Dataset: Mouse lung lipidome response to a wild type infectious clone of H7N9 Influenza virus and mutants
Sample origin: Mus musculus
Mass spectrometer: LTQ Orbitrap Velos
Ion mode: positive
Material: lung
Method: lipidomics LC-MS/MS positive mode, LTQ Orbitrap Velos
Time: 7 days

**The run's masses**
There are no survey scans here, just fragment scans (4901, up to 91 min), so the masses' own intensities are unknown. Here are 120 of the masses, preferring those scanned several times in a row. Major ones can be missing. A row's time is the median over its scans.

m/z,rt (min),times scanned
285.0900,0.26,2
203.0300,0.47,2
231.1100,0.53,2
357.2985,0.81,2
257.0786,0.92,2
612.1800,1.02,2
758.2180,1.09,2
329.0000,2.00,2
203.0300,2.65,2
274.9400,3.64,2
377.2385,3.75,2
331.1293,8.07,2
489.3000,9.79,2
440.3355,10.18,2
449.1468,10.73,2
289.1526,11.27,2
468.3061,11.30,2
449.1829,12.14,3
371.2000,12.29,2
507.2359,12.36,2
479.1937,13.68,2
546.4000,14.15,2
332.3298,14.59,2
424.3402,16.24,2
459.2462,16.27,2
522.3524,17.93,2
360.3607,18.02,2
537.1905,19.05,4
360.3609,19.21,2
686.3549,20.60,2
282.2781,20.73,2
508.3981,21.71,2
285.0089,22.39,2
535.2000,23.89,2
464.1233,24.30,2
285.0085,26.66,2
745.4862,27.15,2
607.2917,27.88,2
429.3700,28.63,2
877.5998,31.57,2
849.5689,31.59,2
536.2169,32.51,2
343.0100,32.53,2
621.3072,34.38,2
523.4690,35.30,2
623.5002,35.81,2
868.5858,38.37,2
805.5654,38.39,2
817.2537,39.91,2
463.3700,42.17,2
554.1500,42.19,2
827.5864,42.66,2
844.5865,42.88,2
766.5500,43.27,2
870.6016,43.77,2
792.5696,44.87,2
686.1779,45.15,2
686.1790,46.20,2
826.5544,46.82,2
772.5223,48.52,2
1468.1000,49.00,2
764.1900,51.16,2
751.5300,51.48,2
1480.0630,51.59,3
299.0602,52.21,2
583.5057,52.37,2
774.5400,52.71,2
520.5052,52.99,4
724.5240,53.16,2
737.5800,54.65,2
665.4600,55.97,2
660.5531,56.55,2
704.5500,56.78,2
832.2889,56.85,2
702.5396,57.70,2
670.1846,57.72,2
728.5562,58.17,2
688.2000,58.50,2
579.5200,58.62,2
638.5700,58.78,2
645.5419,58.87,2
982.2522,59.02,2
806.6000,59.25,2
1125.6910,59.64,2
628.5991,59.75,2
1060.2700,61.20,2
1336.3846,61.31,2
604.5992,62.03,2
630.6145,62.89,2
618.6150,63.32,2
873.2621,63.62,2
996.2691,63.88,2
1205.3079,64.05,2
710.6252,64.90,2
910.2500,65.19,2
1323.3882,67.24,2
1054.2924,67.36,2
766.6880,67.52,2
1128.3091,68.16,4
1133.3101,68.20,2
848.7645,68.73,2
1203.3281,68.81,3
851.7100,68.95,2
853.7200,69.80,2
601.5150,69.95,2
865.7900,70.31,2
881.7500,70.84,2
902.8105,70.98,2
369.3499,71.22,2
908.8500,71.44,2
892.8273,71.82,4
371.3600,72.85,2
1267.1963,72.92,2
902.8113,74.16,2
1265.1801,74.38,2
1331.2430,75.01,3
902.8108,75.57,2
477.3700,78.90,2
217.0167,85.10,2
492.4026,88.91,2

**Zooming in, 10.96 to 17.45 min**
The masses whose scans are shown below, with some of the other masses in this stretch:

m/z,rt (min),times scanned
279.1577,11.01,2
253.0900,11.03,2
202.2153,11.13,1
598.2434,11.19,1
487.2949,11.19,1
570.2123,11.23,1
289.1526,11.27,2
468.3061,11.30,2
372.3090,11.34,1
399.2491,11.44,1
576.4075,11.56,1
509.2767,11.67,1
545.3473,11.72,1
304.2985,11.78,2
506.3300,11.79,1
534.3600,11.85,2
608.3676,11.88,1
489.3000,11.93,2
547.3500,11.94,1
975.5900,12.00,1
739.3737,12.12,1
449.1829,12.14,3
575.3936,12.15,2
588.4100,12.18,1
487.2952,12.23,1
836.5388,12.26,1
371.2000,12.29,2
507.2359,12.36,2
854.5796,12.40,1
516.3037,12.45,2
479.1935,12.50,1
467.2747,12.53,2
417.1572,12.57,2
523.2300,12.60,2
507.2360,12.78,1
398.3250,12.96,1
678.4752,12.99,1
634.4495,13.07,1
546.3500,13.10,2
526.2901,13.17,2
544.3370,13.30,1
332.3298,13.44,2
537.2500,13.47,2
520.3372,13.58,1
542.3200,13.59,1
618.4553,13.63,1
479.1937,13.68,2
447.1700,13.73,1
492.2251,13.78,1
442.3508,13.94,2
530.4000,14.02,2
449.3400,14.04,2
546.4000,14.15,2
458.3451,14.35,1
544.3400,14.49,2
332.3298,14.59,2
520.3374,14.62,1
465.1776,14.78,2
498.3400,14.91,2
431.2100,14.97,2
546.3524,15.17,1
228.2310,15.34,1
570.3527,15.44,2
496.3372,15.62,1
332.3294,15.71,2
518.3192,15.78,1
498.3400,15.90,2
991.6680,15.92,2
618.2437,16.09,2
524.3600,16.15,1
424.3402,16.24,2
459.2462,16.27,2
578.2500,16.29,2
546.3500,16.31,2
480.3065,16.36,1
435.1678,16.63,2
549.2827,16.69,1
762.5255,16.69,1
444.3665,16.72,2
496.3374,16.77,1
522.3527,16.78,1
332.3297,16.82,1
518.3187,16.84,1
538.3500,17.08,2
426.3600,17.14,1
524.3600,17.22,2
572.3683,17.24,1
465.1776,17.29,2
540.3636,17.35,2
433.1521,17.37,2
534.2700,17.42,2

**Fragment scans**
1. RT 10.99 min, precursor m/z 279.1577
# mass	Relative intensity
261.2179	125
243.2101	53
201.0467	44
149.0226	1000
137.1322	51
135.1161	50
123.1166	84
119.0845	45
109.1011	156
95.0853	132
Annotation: C16H23O4+; most likely C16H22O4 as [M+H]+. No structure assigned. Class: Benzene and substituted derivatives.
Peak formulas, by exact mass:
- 95.0853 C7H11+ (C9H12O4 lost)
- 109.1011 C8H13+ (C8H10O4 lost)
- 119.0845 C9H11+ (C7H12O4 lost)
- 123.1166 C9H15+ (C7H8O4 lost)
- 135.1161 C10H15+ (C6H8O4 lost)
- 137.1322 C10H17+ (C6H6O4 lost)
- 149.0226 C8H5O3+ (C8H18O lost)

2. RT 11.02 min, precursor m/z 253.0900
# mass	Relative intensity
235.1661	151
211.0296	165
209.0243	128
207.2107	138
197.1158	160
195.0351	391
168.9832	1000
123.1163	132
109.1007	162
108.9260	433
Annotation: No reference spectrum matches. No confident formula. Low-mass fragments fit 123.1163 C9H15+, 109.1007 C8H13+.

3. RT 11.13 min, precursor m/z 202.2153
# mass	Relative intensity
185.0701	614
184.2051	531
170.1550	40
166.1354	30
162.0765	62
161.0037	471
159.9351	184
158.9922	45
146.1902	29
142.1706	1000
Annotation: Ion formula C12H28NO+; adduct and structure open.
Candidates for C12H27NO [M+H]+, with the chance of each:
- 12-aminododecan-1-ol, NCCCCCCCCCCCCO (0.08)
- 1-aminododecan-2-ol, CCCCCCCCCCC(O)CN (0.04)
- none of these (0.88)
Peak formulas, by exact mass:
- 184.2051 C12H26N+ (H2O lost)

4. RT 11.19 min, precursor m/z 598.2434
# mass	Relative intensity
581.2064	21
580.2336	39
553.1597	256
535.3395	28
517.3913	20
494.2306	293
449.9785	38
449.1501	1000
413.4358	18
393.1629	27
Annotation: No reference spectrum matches. Candidate ion formulas, none certain: C34H37N3O5P+ 0.19.

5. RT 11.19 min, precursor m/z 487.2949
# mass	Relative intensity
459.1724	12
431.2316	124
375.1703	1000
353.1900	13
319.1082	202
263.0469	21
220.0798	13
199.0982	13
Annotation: C29H44O4P+; most likely C29H43O4P as [M+H]+. No structure assigned. Class: Organic phosphoric acids and derivatives.
Candidates for C29H43O4P [M+H]+, with the chance of each:
- CC(C)(C)c1cc2c(c(C(C)(C)C)c1)OP(=O)(O)Oc1c(cc(C(C)(C)C)cc1C(C)(C)C)C2 (0.45)
- CC(C)(C)c1ccc2c(C(C)(C)C)c1Cc1c(C(C)(C)C)ccc(c1C(C)(C)C)OP(=O)(O)O2 (0.04)
- COP1(=O)Oc2c(cc(C(C)(C)C)cc2C(C)(C)C)-c2cc(C(C)(C)C)cc(C(C)(C)C)c2O1 (0.04)
- CC(C)(C)c1cc2c(c(C(C)(C)C)c1)Cc1c(cc(C(C)(C)C)cc1C(C)(C)C)OP(=O)(O)O2 (0.04)
- none of these (0.43)
Peak formulas, by exact mass:
- 319.1082 C17H20O4P+ (C12H24 lost)
- 375.1703 C21H28O4P+ (C8H16 lost)
- 431.2316 C25H36O4P+ (C4H8 lost)

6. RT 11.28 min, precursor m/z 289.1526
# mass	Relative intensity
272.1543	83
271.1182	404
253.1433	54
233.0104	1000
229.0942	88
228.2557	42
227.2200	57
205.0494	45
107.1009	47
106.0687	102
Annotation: Best ion formula, uncertain: C12H27NaO4P+. This scan alone may not settle the call. Much of the strong signal is not assigned to this ion.

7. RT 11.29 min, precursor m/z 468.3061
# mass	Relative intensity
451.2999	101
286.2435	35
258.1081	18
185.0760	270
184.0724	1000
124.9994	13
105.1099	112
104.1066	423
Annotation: [M+H]+ of LPC 14:0, C22H46NO7P (rule-based lipid annotation).
Peak formulas, by exact mass:
- 104.1066 C5H14NO+
- 184.0724 C5H15NO4P+

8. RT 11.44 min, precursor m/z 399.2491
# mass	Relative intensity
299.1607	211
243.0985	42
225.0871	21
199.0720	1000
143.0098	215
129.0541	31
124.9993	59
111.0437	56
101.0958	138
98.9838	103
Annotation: C18H39O7P, [M+H]+: Tri(butoxyethyl)phosphate or an isomer (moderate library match). C(C)CCOCCOP(=O)(OCCOCCCC)OCCOCCCC.
Peak formulas, by exact mass:
- 98.9838 H4O4P+
- 101.0958 C6H13O+
- 124.9993 C2H6O4P+
- 143.0098 C2H8O5P+
- 199.0720 C6H16O5P+
- 225.0871 C8H18O5P+ (C10H22O2 lost)
- 243.0985 C8H20O6P+ (C10H20O lost)
- 299.1607 C12H28O6P+ (C6H12O lost)

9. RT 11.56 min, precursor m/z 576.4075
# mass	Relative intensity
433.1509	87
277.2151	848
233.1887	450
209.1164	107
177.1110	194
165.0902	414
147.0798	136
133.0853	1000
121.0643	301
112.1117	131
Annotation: [M+NH4]+ of C30H54O9; a weak lead is Anapoe-X-114, CC(C)(C)CC(C)(C)c1ccc(OCCOCCOCCOCCOCCOCCOCCOCCO)cc1 or something close to it.
Candidates for C30H54O9 [M+NH4]+, with the chance of each:
- Anapoe-X-114, CC(C)(C)CC(C)(C)c1ccc(OCCOCCOCCOCCOCCOCCOCCOCCO)cc1 (0.48)
- none of these (0.52)
Peak formulas, by exact mass:
- 121.0643 C8H9O+
- 133.0853 C6H13O3+
- 147.0798 C10H11O+
- 165.0902 C10H13O2+
- 177.1110 C8H17O4+
- 209.1164 C12H17O3+
- 233.1887 C16H25O+
- 277.2151 C18H29O2+

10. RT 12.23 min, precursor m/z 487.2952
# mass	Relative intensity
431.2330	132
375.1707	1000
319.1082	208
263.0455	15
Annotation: C29H44O4P+; most likely C29H43O4P as [M+H]+. No structure assigned. Class: Organic phosphoric acids and derivatives.
Candidates for C29H43O4P [M+H]+, with the chance of each:
- CC(C)(C)c1cc2c(c(C(C)(C)C)c1)OP(=O)(O)Oc1c(cc(C(C)(C)C)cc1C(C)(C)C)C2 (0.45)
- CC(C)(C)c1ccc2c(C(C)(C)C)c1Cc1c(C(C)(C)C)ccc(c1C(C)(C)C)OP(=O)(O)O2 (0.04)
- COP1(=O)Oc2c(cc(C(C)(C)C)cc2C(C)(C)C)-c2cc(C(C)(C)C)cc(C(C)(C)C)c2O1 (0.04)
- CC(C)(C)c1cc2c(c(C(C)(C)C)c1)Cc1c(cc(C(C)(C)C)cc1C(C)(C)C)OP(=O)(O)O2 (0.04)
- none of these (0.43)
Peak formulas, by exact mass:
- 319.1082 C17H20O4P+ (C12H24 lost)
- 375.1707 C21H28O4P+ (C8H16 lost)
- 431.2330 C25H36O4P+ (C4H8 lost)

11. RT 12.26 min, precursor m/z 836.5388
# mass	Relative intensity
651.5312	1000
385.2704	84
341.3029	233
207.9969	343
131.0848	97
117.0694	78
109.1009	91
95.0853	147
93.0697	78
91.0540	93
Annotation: Fragments are those of a phosphatidylserine. Mass fits PS 40:6, C46H78NO10P, as [M+H]+.
Peak formulas, by exact mass:
- 91.0540 C7H7+
- 93.0697 C7H9+
- 95.0853 C7H11+
- 109.1009 C8H13+
- 117.0694 C9H9+
- 131.0848 C10H11+
- 341.3029 C21H41O3+
- 385.2704 C18H42O6P+

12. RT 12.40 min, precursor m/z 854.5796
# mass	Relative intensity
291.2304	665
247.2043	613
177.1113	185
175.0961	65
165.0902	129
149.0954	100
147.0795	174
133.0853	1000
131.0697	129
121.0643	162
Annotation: [M+NH4]+ of C43H80O15; a weak lead is CCCCCCCCCc1ccc(OCCOCCOCCOCCOCCOCCOCCOCCOCCOCCOCCOCCOCCOCCO)cc1 or something close to it. Class: Phenol ethers.
Candidates for C43H80O15 [M+NH4]+, with the chance of each:
- CCCCCCCCCc1ccc(OCCOCCOCCOCCOCCOCCOCCOCCOCCOCCOCCOCCOCCOCCO)cc1 (0.14)
- CCC(C)CCC(CC)c1ccc(OCCOCCOCCOCCOCCOCCOCCOCCOCCOCCOCCOCCOCCOCCO)cc1 (0.04)
- CCCCCCC(C)(C)c1ccc(OCCOCCOCCOCCOCCOCCOCCOCCOCCOCCOCCOCCOCCOCCO)cc1 (0.03)
- none of these (0.79)
Peak formulas, by exact mass:
- 121.0643 C8H9O+
- 131.0697 C6H11O3+
- 133.0853 C6H13O3+
- 147.0795 C10H11O+
- 149.0954 C10H13O+
- 165.0902 C10H13O2+
- 175.0961 C8H15O4+
- 177.1113 C8H17O4+
- 247.2043 C17H27O+
- 291.2304 C19H31O2+

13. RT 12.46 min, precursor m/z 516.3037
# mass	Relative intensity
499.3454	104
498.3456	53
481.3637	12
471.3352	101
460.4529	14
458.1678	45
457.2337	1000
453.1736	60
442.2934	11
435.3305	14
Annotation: Best ion formula, uncertain: C24H48NNaO7P+.

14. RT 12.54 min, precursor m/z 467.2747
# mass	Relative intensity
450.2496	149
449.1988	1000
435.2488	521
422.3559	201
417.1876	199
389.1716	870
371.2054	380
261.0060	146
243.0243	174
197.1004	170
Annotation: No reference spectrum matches. No confident formula. Neutral losses: NH3 to 450.2496, CH4O to 435.2488.

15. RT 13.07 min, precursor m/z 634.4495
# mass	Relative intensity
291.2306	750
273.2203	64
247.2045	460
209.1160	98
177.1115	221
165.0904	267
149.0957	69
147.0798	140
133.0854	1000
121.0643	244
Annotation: Nonoxynol-9, CCCCCCCCCc1ccc(OCCOCCOCCOCCOCCOCCOCCOCCOCCO)cc1 or a close isomer (C33H60O10, [M+NH4]+). Class: Phenol ethers.
Candidates for C33H60O10 [M+NH4]+, with the chance of each:
- Nonoxynol-9, CCCCCCCCCc1ccc(OCCOCCOCCOCCOCCOCCOCCOCCOCCO)cc1 (0.33)
- CCC(C)CC(C)(CC)c1ccc(OCCOCCOCCOCCOCCOCCOCCOCCOCCO)cc1 (0.06)
- CCC(C)CCC(CC)c1ccc(OCCOCCOCCOCCOCCOCCOCCOCCOCCO)cc1 (0.05)
- CCCCCCC(C)(C)c1ccc(OCCOCCOCCOCCOCCOCCOCCOCCOCCO)cc1 (0.04)
- none of these (0.52)
Peak formulas, by exact mass:
- 121.0643 C8H9O+
- 133.0854 C6H13O3+
- 147.0798 C10H11O+
- 149.0957 C10H13O+
- 165.0904 C10H13O2+
- 177.1115 C8H17O4+
- 209.1160 C12H17O3+
- 247.2045 C17H27O+
- 273.2203 C19H29O+
- 291.2306 C19H31O2+

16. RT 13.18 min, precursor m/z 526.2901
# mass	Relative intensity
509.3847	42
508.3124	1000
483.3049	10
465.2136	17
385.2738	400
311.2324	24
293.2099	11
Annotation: Fragments are those of a lysophosphatidylethanolamine. Mass fits LPE 22:6, C27H44NO7P, as [M+H]+.
Peak formulas, by exact mass:
- 385.2738 C25H37O3+ (C2H8NO4P lost)

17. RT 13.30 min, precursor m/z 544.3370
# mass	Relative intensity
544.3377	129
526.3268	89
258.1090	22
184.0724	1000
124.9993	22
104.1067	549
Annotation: [M+H]+ of LPC 20:4, C28H50NO7P (rule-based lipid annotation).
Peak formulas, by exact mass:
- 104.1067 C5H14NO+
- 184.0724 C5H15NO4P+
- 526.3268 C28H49NO6P+ (H2O lost)
- 544.3377 C28H51NO7P+ precursor

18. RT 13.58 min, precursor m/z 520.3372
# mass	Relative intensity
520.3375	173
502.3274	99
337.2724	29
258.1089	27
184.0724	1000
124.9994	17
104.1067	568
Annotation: lysophosphatidylcholine; LPC 18:2; C26H50NO7P; [M+H]+.
Peak formulas, by exact mass:
- 104.1067 C5H14NO+
- 184.0724 C5H15NO4P+
- 502.3274 C26H49NO6P+ (H2O lost)
- 520.3375 C26H51NO7P+ precursor

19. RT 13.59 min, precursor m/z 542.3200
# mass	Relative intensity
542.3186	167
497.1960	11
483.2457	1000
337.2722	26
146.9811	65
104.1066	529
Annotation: Elutes with scan 18, and together they fit one molecule, C26H50NO7P, as [M+H]+ there and [M+Na]+ here. So this ion is probably C26H50NNaO7P+.
Peak formulas, by exact mass:
- 104.1066 C5H14NO+
- 146.9811 C2H5NaO4P+
- 483.2457 C23H41NaO7P+ (C3H9N lost)
- 542.3186 C26H50NNaO7P+ precursor

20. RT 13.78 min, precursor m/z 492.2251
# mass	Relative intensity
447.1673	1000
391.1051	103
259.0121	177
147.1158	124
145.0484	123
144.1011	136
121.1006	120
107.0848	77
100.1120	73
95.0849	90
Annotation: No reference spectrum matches. No confident formula. Neutral losses: C2H7N to 447.1673. Low-mass fragments fit 147.1158 C11H15+, 121.1006 C9H13+, 107.0848 C8H11+, 100.1120 C6H14N+, 95.0849 C7H11+.

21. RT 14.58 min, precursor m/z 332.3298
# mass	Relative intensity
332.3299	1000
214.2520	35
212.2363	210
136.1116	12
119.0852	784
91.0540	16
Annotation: Ion formula C23H42N+; adduct and structure open. Class: Benzene and substituted derivatives.
Peak formulas, by exact mass:
- 119.0852 C9H11+
- 212.2363 C14H30N+ (C9H12 lost)
- 214.2520 C14H32N+ (C9H10 lost)
- 332.3299 C23H42N+ precursor

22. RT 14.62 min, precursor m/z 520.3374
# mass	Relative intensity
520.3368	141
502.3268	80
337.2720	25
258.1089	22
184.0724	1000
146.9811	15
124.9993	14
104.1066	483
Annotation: LPC 18:2, C26H50NO7P, [M+H]+; lysophosphatidylcholine by its class-specific fragments.
Peak formulas, by exact mass:
- 104.1066 C5H14NO+
- 184.0724 C5H15NO4P+
- 502.3268 C26H49NO6P+ (H2O lost)
- 520.3368 C26H51NO7P+ precursor

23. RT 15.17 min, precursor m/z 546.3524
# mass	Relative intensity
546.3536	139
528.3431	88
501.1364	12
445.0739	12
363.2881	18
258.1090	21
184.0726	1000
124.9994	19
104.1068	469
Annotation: Level 3: LPC 20:3 | C28H52NO7P | [M+H]+.
Peak formulas, by exact mass:
- 104.1068 C5H14NO+
- 184.0726 C5H15NO4P+
- 528.3431 C28H51NO6P+ (H2O lost)
- 546.3536 C28H53NO7P+ precursor

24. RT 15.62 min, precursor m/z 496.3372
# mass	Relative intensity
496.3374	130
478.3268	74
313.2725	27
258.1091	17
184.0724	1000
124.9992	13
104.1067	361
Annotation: Fragments are those of a lysophosphatidylcholine. Mass fits LPC 16:0, C24H50NO7P, as [M+H]+. The spectrum gives chain length, not branching or attachment site.
Peak formulas, by exact mass:
- 104.1067 C5H14NO+
- 184.0724 C5H15NO4P+
- 478.3268 C24H49NO6P+ (H2O lost)
- 496.3374 C24H51NO7P+ precursor

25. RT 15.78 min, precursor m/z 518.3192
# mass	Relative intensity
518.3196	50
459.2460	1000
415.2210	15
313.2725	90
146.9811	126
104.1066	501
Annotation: Lipid LPC 16:0 (C24H50NO7P, [M+Na]+); chains and positions are not fixed.
Peak formulas, by exact mass:
- 104.1066 C5H14NO+
- 146.9811 C2H5NaO4P+
- 313.2725 C19H37O3+
- 459.2460 C21H41NaO7P+ (C3H9N lost)
- 518.3196 C24H50NNaO7P+ precursor

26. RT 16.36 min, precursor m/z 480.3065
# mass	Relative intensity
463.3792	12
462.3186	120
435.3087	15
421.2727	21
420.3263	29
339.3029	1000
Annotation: Likely the lipid LPE 18:1 (C23H46NO7P, [M+H]+). This scan alone may not settle the call.

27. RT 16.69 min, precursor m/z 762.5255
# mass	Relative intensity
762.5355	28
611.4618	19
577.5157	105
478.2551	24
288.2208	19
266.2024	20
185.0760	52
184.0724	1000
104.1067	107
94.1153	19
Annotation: C40H77NO10P+; most likely C40H76NO10P as [M+H]+. No structure assigned.
Peak formulas, by exact mass:
- 104.1067 C5H14NO+
- 184.0724 C5H15NO4P+
- 577.5157 C37H69O4+ (C3H8NO6P lost)

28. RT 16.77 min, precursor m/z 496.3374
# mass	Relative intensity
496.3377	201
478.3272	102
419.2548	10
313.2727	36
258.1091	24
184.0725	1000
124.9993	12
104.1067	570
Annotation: [M+H]+ of LPC 16:0, C24H50NO7P (rule-based lipid annotation).
Peak formulas, by exact mass:
- 104.1067 C5H14NO+
- 184.0725 C5H15NO4P+
- 478.3272 C24H49NO6P+ (H2O lost)
- 496.3377 C24H51NO7P+ precursor

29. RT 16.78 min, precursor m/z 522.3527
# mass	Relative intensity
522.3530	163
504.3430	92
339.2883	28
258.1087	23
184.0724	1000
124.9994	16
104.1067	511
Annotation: lysophosphatidylcholine; LPC 18:1; C26H52NO7P; [M+H]+.
Peak formulas, by exact mass:
- 104.1067 C5H14NO+
- 184.0724 C5H15NO4P+
- 504.3430 C26H51NO6P+ (H2O lost)
- 522.3530 C26H53NO7P+ precursor

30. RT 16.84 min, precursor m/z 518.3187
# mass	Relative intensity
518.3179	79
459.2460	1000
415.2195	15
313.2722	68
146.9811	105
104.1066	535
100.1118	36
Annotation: Lipid LPC 16:0 (C24H50NO7P, [M+Na]+); chains and positions are not fixed.
Peak formulas, by exact mass:
- 104.1066 C5H14NO+
- 146.9811 C2H5NaO4P+
- 313.2722 C19H37O3+
- 459.2460 C21H41NaO7P+ (C3H9N lost)
- 518.3179 C24H50NNaO7P+ precursor

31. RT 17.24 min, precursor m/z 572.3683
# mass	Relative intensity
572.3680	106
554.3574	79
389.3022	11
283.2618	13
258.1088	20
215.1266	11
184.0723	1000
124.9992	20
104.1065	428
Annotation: [M+H]+ of LPC 22:4, C30H54NO7P (rule-based lipid annotation).
Peak formulas, by exact mass:
- 104.1065 C5H14NO+
- 184.0723 C5H15NO4P+
- 554.3574 C30H53NO6P+ (H2O lost)
- 572.3680 C30H55NO7P+ precursor

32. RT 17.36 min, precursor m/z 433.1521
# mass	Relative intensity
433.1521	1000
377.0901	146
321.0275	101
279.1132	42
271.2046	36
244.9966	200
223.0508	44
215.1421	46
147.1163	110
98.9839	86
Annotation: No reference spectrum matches. No confident formula. Neutral losses: C4H8 to 377.0901. Low-mass fragments fit 147.1163 C11H15+.

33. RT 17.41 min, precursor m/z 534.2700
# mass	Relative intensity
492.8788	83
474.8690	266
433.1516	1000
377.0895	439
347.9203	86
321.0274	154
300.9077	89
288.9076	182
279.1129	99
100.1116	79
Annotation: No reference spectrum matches. No confident formula. Low-mass fragments fit 100.1116 C6H14N+.

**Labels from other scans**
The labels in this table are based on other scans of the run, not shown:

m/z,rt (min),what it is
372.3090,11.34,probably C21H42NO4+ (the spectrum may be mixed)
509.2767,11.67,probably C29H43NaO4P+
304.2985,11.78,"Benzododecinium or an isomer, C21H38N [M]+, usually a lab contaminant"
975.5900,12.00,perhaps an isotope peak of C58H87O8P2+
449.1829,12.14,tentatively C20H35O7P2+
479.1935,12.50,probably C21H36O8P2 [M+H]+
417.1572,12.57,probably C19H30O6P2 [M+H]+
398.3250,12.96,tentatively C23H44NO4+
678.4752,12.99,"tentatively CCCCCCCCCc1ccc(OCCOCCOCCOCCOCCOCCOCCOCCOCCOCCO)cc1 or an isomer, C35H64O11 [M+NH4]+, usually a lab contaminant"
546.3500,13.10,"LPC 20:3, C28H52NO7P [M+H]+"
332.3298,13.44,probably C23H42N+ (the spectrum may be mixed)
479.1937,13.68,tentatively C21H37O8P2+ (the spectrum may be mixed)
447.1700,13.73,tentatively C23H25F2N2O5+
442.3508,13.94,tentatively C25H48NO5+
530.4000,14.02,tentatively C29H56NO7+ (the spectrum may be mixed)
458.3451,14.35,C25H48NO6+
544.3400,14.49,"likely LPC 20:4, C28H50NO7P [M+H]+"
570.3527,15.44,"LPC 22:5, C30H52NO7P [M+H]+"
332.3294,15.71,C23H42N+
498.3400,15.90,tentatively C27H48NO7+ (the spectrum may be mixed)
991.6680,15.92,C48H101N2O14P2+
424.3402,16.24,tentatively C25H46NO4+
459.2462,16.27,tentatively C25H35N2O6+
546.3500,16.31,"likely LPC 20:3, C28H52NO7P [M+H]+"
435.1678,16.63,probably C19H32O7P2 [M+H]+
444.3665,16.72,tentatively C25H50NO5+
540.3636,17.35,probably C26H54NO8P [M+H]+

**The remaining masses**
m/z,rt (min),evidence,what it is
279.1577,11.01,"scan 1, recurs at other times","probably C16H22O4 [M+H]+ (perhaps background, or a peak's tail)"
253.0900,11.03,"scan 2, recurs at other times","not assigned (perhaps background, or a peak's tail)"
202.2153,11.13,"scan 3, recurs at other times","C12H28NO+ (perhaps background, or a peak's tail)"
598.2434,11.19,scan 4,not assigned
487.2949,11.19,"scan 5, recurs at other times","probably C29H43O4P [M+H]+ (perhaps background, or a peak's tail)"
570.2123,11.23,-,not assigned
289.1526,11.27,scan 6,tentatively C12H27NaO4P+ (the spectrum may be mixed)
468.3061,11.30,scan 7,"LPC 14:0, C22H46NO7P [M+H]+"
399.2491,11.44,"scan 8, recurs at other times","tentatively Tri(butoxyethyl)phosphate or an isomer, C18H39O7P [M+H]+, usually a lab contaminant (perhaps background, or a peak's tail)"
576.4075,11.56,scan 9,"tentatively Anapoe-X-114 or an isomer, C30H54O9 [M+NH4]+, usually a lab contaminant"
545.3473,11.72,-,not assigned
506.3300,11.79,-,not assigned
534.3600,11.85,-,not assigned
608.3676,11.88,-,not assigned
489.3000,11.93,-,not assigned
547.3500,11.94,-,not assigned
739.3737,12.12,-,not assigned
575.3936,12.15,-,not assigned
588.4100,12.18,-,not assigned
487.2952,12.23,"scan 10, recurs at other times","probably C29H43O4P [M+H]+ (perhaps background, or a peak's tail)"
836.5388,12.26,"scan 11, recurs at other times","PS 40:6, C46H78NO10P [M+H]+ (perhaps background, or a peak's tail)"
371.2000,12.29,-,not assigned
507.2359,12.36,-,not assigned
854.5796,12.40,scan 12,"tentatively CCCCCCCCCc1ccc(OCCOCCOCCOCCOCCOCCOCCOCCOCCOCCOCCOCCOCCOCCO)cc1 or an isomer, C43H80O15 [M+NH4]+, usually a lab contaminant"
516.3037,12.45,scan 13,tentatively C24H48NNaO7P+
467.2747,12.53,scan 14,not assigned
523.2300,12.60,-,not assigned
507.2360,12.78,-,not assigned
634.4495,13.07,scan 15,"Nonoxynol-9 or an isomer, C33H60O10 [M+NH4]+, usually a lab contaminant"
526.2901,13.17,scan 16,"LPE 22:6, C27H44NO7P [M+H]+"
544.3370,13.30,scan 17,"LPC 20:4, C28H50NO7P [M+H]+"
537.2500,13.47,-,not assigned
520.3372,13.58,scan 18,"LPC 18:2, C26H50NO7P [M+H]+"
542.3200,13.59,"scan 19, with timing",probably [M+Na]+ of the molecule that gives 520.3372 (LPC 18:2)
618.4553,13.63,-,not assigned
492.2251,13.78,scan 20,not assigned
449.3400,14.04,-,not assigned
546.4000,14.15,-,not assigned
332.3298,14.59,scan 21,C23H42N+
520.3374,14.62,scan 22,"LPC 18:2, C26H50NO7P [M+H]+"
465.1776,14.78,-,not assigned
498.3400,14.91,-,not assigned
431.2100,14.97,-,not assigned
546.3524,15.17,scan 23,"LPC 20:3, C28H52NO7P [M+H]+"
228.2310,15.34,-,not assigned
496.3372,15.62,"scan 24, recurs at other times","LPC 16:0, C24H50NO7P [M+H]+ (perhaps background, or a peak's tail)"
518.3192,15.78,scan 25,"LPC 16:0, C24H50NO7P [M+Na]+"
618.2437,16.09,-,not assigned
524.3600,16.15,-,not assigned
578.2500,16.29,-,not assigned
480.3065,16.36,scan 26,"likely LPE 18:1, C23H46NO7P [M+H]+"
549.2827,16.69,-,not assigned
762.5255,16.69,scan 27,probably C40H76NO10P [M+H]+
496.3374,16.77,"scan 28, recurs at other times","LPC 16:0, C24H50NO7P [M+H]+ (perhaps background, or a peak's tail)"
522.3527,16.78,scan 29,"LPC 18:1, C26H52NO7P [M+H]+"
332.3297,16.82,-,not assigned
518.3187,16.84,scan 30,"LPC 16:0, C24H50NO7P [M+Na]+"
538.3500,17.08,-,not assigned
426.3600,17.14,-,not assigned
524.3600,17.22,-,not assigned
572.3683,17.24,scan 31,"LPC 22:4, C30H54NO7P [M+H]+"
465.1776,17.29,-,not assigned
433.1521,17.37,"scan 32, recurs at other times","not assigned (perhaps background, or a peak's tail)"
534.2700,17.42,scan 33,not assigned

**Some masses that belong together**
- At 13.58 min, 2 masses probably come from one molecule, LPC 18:2 (C26H50NO7P): 520.3372 [M+H]+ and 542.3200 [M+Na]+.